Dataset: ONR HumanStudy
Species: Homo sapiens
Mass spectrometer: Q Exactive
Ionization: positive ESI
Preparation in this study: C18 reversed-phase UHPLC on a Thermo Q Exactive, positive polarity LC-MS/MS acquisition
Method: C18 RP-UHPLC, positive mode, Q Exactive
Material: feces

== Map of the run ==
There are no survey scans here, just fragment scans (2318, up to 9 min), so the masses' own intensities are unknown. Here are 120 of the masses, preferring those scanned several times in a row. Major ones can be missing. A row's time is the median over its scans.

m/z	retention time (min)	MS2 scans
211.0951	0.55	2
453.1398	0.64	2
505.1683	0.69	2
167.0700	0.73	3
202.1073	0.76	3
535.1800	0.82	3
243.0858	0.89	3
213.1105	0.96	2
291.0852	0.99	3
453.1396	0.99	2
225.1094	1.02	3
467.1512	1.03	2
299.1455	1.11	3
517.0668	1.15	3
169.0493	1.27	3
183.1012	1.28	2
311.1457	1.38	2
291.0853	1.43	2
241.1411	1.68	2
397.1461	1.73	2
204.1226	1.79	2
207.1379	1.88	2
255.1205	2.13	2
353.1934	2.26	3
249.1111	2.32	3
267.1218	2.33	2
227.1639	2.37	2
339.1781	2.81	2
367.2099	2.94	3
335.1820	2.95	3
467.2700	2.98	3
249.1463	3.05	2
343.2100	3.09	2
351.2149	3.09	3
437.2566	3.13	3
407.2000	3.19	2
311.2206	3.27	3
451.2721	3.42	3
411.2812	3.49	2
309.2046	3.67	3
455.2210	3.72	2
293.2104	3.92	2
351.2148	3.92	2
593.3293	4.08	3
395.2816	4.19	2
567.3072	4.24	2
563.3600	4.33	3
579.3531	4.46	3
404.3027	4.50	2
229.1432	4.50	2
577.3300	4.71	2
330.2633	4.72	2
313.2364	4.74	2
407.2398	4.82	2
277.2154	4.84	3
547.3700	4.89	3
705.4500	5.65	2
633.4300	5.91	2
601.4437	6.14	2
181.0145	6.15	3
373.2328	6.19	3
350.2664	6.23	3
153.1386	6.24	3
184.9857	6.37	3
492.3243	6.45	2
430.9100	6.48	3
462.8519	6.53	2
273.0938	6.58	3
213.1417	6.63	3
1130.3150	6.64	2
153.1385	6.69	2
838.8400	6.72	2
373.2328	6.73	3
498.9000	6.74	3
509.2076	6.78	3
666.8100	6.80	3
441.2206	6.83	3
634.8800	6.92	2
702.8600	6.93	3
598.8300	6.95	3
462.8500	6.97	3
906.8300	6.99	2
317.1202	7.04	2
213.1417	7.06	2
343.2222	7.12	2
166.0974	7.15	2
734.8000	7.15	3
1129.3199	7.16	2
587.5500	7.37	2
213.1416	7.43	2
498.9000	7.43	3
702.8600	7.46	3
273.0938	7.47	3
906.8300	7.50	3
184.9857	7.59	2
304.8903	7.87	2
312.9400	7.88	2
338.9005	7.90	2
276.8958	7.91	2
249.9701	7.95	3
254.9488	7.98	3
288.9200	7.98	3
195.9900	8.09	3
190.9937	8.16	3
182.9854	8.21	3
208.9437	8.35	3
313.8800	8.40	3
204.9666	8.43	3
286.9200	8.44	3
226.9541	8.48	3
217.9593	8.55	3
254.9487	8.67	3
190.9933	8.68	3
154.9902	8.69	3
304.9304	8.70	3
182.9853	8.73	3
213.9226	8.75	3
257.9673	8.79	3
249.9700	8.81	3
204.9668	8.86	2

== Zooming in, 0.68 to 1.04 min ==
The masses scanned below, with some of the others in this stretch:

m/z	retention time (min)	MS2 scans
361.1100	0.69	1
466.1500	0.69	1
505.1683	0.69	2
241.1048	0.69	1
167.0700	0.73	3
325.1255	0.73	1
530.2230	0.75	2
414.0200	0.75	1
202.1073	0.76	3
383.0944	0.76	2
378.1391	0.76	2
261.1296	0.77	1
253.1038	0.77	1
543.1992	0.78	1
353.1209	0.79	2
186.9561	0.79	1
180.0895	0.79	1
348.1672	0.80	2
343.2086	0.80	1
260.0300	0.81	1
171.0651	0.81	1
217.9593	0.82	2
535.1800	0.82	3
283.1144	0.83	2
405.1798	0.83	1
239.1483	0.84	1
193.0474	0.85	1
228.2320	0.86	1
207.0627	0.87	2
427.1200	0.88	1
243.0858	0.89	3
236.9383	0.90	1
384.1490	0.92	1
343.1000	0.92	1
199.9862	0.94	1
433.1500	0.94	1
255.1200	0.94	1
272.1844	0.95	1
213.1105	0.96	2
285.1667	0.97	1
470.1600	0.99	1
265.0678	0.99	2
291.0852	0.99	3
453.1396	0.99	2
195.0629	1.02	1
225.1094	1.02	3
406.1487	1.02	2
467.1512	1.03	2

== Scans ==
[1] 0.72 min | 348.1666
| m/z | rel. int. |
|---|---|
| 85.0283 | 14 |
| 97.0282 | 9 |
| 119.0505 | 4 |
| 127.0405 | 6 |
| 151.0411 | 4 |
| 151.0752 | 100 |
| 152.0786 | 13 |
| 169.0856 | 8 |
Tentatively COc1cc(CCO)ccc1OC1OC(CO)C(O)C(O)C1O or a related isomer (C15H22O8, [M+NH4]+). Confidence 0.69. Likely class: Organooxygen compounds. This scan alone may not settle the call.
Peak formulas, by exact mass: 85.0283 C4H5O2+; 97.0282 C5H5O2+; 151.0752 C9H11O2+; 169.0856 C9H13O3+
Chance of each structure for C15H22O8 [M+NH4]+: COc1cc(CCO)ccc1OC1OC(CO)C(O)C(O)C1O: 0.10; COc1cc(CCOC2OC(CO)C(O)C(O)C2O)ccc1O: 0.06; other: 0.84

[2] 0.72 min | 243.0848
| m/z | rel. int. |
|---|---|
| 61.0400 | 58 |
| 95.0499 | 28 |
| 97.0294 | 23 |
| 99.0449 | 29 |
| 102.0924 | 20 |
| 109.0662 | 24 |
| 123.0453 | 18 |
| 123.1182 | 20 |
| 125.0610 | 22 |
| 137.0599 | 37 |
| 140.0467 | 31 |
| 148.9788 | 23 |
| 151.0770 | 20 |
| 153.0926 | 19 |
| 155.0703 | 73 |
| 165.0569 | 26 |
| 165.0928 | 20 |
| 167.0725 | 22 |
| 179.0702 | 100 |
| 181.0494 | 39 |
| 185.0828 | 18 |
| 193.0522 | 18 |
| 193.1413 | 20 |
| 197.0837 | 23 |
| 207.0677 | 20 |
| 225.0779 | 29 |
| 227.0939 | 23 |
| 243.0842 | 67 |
Tentative composition C11H15O6+. This scan alone may not settle the call.

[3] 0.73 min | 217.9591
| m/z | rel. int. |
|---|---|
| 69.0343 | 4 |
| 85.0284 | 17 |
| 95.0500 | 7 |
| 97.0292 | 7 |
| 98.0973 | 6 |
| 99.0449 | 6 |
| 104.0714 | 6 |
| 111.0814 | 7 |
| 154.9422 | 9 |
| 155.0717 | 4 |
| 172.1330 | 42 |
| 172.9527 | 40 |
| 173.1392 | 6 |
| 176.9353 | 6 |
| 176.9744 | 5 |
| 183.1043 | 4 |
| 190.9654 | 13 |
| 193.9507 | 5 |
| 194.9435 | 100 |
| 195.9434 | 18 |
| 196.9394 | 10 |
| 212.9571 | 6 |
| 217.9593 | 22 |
Likely iron adduct ion: FeC8H6N2S+. Confidence 0.87.

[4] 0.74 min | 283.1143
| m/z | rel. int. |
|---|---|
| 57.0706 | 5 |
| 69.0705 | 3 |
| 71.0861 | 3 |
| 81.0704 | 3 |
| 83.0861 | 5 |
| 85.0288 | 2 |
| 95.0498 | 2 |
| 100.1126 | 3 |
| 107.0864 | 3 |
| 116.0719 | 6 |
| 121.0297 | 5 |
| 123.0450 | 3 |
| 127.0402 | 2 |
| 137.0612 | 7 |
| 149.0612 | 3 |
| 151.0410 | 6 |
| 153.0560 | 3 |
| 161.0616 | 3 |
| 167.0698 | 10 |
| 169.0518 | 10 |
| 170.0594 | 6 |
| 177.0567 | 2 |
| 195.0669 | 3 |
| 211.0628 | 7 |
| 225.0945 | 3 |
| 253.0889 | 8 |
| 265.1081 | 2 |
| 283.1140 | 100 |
Tentative composition C12H20NaO6+. The call may need more than this one scan.

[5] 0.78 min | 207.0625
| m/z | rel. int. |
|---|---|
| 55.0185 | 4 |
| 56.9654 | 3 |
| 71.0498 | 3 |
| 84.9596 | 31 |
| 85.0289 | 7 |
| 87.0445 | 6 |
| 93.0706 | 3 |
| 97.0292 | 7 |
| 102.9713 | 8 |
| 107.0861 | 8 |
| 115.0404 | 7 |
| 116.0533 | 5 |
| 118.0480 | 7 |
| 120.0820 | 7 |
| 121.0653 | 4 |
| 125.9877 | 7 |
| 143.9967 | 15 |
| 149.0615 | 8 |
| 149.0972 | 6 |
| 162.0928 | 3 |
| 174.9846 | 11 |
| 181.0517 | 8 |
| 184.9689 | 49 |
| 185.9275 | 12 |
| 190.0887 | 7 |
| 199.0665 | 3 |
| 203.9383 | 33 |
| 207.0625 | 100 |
Low-mass fragments fit 121.0653 C8H9O+, 107.0861 C8H11+, 97.0292 C5H5O2+, 93.0706 C7H9+, 87.0445 C4H7O2+, 85.0289 C4H5O2+, 71.0498 C4H7O+, 55.0185 C3H3O+. No formula scored well. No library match.

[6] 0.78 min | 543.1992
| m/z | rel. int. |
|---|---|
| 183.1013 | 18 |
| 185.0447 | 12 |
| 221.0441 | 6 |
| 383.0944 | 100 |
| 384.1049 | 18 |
Formula candidates: C25H36O11P+, score 0.18. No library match.

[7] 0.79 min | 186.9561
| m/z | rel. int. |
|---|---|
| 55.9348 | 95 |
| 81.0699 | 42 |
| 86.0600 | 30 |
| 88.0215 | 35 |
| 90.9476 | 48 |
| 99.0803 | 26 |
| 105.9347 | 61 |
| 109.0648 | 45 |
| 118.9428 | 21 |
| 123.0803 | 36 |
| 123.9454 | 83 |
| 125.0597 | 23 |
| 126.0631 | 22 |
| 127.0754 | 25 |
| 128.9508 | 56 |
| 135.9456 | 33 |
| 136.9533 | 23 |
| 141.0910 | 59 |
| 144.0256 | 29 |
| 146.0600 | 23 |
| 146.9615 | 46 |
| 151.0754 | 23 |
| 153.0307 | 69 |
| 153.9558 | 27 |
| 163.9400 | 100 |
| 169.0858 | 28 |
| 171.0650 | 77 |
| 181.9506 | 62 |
Likely iron adduct ion: FeC4H5NO4+. This scan alone may not settle the call. Confidence 0.85.

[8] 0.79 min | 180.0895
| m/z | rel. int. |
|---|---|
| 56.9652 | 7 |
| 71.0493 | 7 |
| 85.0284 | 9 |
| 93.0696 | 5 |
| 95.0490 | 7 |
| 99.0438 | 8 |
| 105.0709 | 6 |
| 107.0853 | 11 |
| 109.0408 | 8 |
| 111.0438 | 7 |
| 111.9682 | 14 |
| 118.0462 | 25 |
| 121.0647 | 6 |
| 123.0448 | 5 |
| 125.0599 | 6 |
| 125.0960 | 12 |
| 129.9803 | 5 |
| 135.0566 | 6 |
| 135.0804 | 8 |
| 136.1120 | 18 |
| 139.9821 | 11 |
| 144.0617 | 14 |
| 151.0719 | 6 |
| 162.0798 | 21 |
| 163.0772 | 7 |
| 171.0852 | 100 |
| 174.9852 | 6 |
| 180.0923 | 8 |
Neutral losses: H2O to 162.0798. Low-mass fragments fit 107.0853 C8H11+, 105.0709 C8H9+. No formula scored well. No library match.

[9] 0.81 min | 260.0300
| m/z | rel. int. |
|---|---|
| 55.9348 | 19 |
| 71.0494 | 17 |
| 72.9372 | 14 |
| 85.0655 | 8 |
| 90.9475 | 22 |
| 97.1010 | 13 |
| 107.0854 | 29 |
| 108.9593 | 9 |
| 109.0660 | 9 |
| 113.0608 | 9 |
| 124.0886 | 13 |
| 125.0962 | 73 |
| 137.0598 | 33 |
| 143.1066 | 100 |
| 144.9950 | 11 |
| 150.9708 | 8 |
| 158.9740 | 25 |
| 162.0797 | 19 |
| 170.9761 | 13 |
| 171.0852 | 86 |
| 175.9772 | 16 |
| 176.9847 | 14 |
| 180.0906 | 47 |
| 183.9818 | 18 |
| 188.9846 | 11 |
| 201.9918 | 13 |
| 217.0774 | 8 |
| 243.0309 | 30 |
Low-mass fragments fit 107.0854 C8H11+. No formula scored well. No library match.

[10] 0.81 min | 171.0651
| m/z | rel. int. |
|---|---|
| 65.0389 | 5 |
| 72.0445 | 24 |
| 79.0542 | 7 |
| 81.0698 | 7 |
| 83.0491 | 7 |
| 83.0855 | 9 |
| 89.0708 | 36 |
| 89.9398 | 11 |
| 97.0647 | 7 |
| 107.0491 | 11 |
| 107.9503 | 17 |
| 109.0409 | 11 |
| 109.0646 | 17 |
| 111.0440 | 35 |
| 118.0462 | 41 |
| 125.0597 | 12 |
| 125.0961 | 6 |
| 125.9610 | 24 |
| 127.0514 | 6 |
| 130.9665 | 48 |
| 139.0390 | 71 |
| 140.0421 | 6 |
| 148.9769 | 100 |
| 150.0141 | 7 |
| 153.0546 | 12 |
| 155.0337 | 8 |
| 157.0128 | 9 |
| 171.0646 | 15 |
C8H11O4+; most likely C8H10O4 as [M+H]+. No structure assigned. Much of the strong signal is not assigned to this ion.

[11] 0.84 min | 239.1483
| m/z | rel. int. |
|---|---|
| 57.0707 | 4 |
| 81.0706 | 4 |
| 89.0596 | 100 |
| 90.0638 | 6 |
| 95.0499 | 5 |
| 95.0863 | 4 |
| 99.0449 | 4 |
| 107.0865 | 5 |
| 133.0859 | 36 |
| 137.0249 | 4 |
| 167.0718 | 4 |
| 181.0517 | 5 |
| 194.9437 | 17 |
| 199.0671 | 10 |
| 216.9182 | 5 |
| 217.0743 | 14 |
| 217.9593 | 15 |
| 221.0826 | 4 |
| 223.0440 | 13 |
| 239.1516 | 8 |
Tentatively pentaethylene glycol, OCCOCCOCCOCCOCCO or a related isomer (C10H22O6, [M+H]+). Confidence 0.58. Likely class: Organooxygen compounds.
Peak formulas, by exact mass: 57.0707 C4H9+; 81.0706 C6H9+; 89.0596 C4H9O2+; 95.0499 C6H7O+; 95.0863 C7H11+; 99.0449 C5H7O2+; 107.0865 C8H11+; 133.0859 C6H13O3+; 239.1516 C10H23O6+ (precursor)
Chance of each structure for C10H22O6 [M+H]+: pentaethylene glycol, OCCOCCOCCOCCOCCO: 0.43; other: 0.57

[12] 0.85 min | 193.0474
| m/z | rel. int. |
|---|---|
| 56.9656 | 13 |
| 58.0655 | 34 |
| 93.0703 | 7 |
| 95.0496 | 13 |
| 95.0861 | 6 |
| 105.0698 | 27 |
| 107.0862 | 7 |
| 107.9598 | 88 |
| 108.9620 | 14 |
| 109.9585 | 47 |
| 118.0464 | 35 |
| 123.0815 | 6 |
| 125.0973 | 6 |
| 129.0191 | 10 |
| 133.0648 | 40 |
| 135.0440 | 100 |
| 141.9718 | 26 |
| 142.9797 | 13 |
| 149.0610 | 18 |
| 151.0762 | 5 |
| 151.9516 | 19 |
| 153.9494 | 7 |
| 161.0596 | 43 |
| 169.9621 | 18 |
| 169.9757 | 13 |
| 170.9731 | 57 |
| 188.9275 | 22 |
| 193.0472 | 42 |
Appears at about the same time as scan 10, and the two masses fit one molecule, C8H10O4, as [M+H]+ there and [M+Na]+ here. So this ion is probably C8H10NaO4+.

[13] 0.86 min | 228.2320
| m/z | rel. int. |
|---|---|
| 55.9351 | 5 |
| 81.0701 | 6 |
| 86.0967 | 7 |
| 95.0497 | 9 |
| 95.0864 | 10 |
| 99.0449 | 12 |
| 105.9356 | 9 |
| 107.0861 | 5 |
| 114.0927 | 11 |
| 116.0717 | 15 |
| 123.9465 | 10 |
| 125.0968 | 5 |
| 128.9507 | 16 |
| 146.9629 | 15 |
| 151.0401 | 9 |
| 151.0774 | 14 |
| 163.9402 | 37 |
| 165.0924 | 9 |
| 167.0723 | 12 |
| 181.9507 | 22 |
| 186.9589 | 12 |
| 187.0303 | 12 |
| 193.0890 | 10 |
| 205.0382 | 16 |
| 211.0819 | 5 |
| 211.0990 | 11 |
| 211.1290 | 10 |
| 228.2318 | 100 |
Tentative composition C14H30NO+. Much of the strong signal is not assigned to this ion.

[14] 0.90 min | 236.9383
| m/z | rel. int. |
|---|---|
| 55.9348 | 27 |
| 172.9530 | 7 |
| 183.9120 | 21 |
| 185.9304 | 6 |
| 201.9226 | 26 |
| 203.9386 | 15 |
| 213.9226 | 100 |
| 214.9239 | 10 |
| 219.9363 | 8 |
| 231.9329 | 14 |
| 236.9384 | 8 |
Likely inorganic or metal-containing ion. Confidence 0.80.

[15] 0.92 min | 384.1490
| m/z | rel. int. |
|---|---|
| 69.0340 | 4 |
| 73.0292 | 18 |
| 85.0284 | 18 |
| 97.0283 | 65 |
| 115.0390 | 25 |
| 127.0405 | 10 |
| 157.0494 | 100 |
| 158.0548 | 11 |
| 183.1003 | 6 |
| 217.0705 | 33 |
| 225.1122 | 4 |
C14H26NO11+; most likely C14H22O11 as [M+NH4]+. No structure assigned. Confidence 0.98. Likely class: Organooxygen compounds.
Peak formulas, by exact mass: 69.0340 C4H5O+; 73.0292 C3H5O2+; 85.0284 C4H5O2+; 97.0283 C5H5O2+; 115.0390 C5H7O3+; 157.0494 C7H9O4+; 183.1003 C10H15O3+; 217.0705 C9H13O6+; 225.1122 C12H17O4+

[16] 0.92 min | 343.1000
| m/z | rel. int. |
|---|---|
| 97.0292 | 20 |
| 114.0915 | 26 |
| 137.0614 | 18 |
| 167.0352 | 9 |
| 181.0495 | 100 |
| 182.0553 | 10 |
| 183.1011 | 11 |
Low-mass fragments fit 97.0292 C5H5O2+. Formula candidates: C14H14F3N4O3+, score 0.16. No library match.

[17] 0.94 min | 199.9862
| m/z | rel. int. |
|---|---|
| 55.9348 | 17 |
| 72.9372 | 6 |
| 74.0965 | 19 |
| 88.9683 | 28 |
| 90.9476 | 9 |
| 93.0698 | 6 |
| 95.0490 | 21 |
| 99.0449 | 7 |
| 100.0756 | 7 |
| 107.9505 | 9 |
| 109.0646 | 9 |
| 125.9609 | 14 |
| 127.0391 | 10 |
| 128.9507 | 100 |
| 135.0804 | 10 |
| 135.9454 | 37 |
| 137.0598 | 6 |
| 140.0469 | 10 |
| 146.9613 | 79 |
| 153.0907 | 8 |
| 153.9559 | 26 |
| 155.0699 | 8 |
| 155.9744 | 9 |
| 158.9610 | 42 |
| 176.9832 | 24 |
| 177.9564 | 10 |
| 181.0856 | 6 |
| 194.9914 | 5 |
Likely inorganic or metal-containing ion. Confidence 0.80.

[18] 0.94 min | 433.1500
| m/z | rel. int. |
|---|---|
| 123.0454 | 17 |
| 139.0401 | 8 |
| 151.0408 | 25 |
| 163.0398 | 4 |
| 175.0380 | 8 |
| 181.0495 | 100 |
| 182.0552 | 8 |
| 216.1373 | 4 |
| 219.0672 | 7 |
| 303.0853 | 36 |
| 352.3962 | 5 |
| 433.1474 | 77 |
Tentative composition C22H25O9+. Confidence 0.88.
Peak formulas, by exact mass: 139.0401 C7H7O3+; 163.0398 C9H7O3+; 175.0380 C10H7O3+; 181.0495 C9H9O4+; 303.0853 C16H15O6+; 433.1474 C22H25O9+ (precursor)

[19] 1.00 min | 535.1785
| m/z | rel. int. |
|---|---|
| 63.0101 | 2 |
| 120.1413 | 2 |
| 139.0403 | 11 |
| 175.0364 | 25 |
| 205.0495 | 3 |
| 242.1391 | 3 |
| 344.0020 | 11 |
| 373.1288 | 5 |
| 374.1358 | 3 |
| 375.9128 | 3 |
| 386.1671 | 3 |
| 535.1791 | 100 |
C24H32NaO12+; most likely C24H32O12 as [M+Na]+. No structure assigned. This scan alone may not settle the call. Confidence 0.72.
Peak formulas, by exact mass: 175.0364 C8H8NaO3+; 205.0495 C11H9O4+; 344.0020 C12H8O12+•; 373.1288 C20H21O7+; 386.1671 C20H27NaO6+•; 535.1791 C24H32NaO12+ (precursor)

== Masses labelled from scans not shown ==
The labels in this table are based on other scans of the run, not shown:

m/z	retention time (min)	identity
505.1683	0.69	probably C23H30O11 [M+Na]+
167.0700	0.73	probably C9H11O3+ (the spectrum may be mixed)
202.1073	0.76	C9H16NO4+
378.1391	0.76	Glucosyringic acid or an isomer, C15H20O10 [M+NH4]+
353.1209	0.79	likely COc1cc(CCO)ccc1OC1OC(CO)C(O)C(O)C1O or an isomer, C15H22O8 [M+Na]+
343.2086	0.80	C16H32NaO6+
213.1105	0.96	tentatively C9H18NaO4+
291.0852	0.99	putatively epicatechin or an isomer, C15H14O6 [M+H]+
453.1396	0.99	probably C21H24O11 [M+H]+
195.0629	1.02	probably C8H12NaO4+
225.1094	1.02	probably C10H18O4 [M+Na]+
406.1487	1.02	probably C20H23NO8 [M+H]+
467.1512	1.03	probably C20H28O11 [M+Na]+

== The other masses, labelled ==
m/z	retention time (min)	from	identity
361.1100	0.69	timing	probably [M+H]+ of the molecule that gives 378.1391 (Glucosyringic acid or an isomer)
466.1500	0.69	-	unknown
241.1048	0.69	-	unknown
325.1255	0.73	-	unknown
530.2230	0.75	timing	probably [M+NH4]+ of the molecule that gives 535.1800 (C24H32O12)
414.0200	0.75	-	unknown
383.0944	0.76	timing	probably [M+Na]+ of the molecule that gives 378.1391 (Glucosyringic acid or an isomer)
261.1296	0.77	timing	probably [M+Na]+ of the molecule that gives 239.1483 (tentatively pentaethylene glycol or an isomer), usually a lab contaminant
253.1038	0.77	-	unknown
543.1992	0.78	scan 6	unknown
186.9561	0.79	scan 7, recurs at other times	probably an iron adduct ion (perhaps background, or a peak's tail)
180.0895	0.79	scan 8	unknown
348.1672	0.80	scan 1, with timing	probably [M+NH4]+ of the molecule that gives 353.1209 (likely COc1cc(CCO)ccc1OC1OC(CO)C(O)C(O)C1O or an isomer)
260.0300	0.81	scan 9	unknown
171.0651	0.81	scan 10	probably C8H10O4 [M+H]+ (the spectrum may be mixed)
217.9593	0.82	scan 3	probably an iron adduct ion
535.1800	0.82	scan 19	probably C24H32O12 [M+Na]+
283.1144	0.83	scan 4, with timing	tentatively C12H20NaO6+, though it may just be [M+2Na-H]+ of the molecule that gives 239.1483 (tentatively pentaethylene glycol or an isomer), usually a lab contaminant
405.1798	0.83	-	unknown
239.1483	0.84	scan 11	tentatively pentaethylene glycol or an isomer, C10H22O6 [M+H]+, usually a lab contaminant
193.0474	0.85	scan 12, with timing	probably [M+Na]+ of the molecule that gives 171.0651 (C8H10O4)
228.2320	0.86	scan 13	tentatively C14H30NO+ (the spectrum may be mixed)
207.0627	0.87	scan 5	unknown
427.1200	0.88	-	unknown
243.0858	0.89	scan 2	tentatively C11H15O6+
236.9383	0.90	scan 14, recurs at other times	probably an inorganic or metal-containing ion (perhaps background, or a peak's tail)
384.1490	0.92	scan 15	probably C14H22O11 [M+NH4]+
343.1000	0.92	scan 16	unknown
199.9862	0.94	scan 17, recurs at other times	probably an inorganic or metal-containing ion (perhaps background, or a peak's tail)
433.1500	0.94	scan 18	tentatively C22H25O9+
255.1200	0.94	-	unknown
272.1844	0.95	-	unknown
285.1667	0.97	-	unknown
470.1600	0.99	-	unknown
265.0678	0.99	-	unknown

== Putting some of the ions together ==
- At 0.76 min, 3 masses probably come from one molecule, Glucosyringic acid or an isomer (C15H20O10): 378.1391 [M+NH4]+, 361.1100 [M+H]+ and 383.0944 [M+Na]+.
- At 0.79 min, 2 masses probably come from one molecule, likely COc1cc(CCO)ccc1OC1OC(CO)C(O)C(O)C1O or an isomer (C15H22O8): 353.1209 [M+Na]+ and 348.1672 [M+NH4]+.
- At 0.81 min, 2 masses probably come from one molecule, C8H10O4: 171.0651 [M+H]+ and 193.0474 [M+Na]+.
- At 0.82 min, 2 masses probably come from one molecule, C24H32O12: 535.1800 [M+Na]+ and 530.2230 [M+NH4]+.
- At 0.84 min, 2 masses probably come from one molecule, tentatively pentaethylene glycol or an isomer (C10H22O6), usually a lab contaminant: 239.1483 [M+H]+ and 261.1296 [M+Na]+.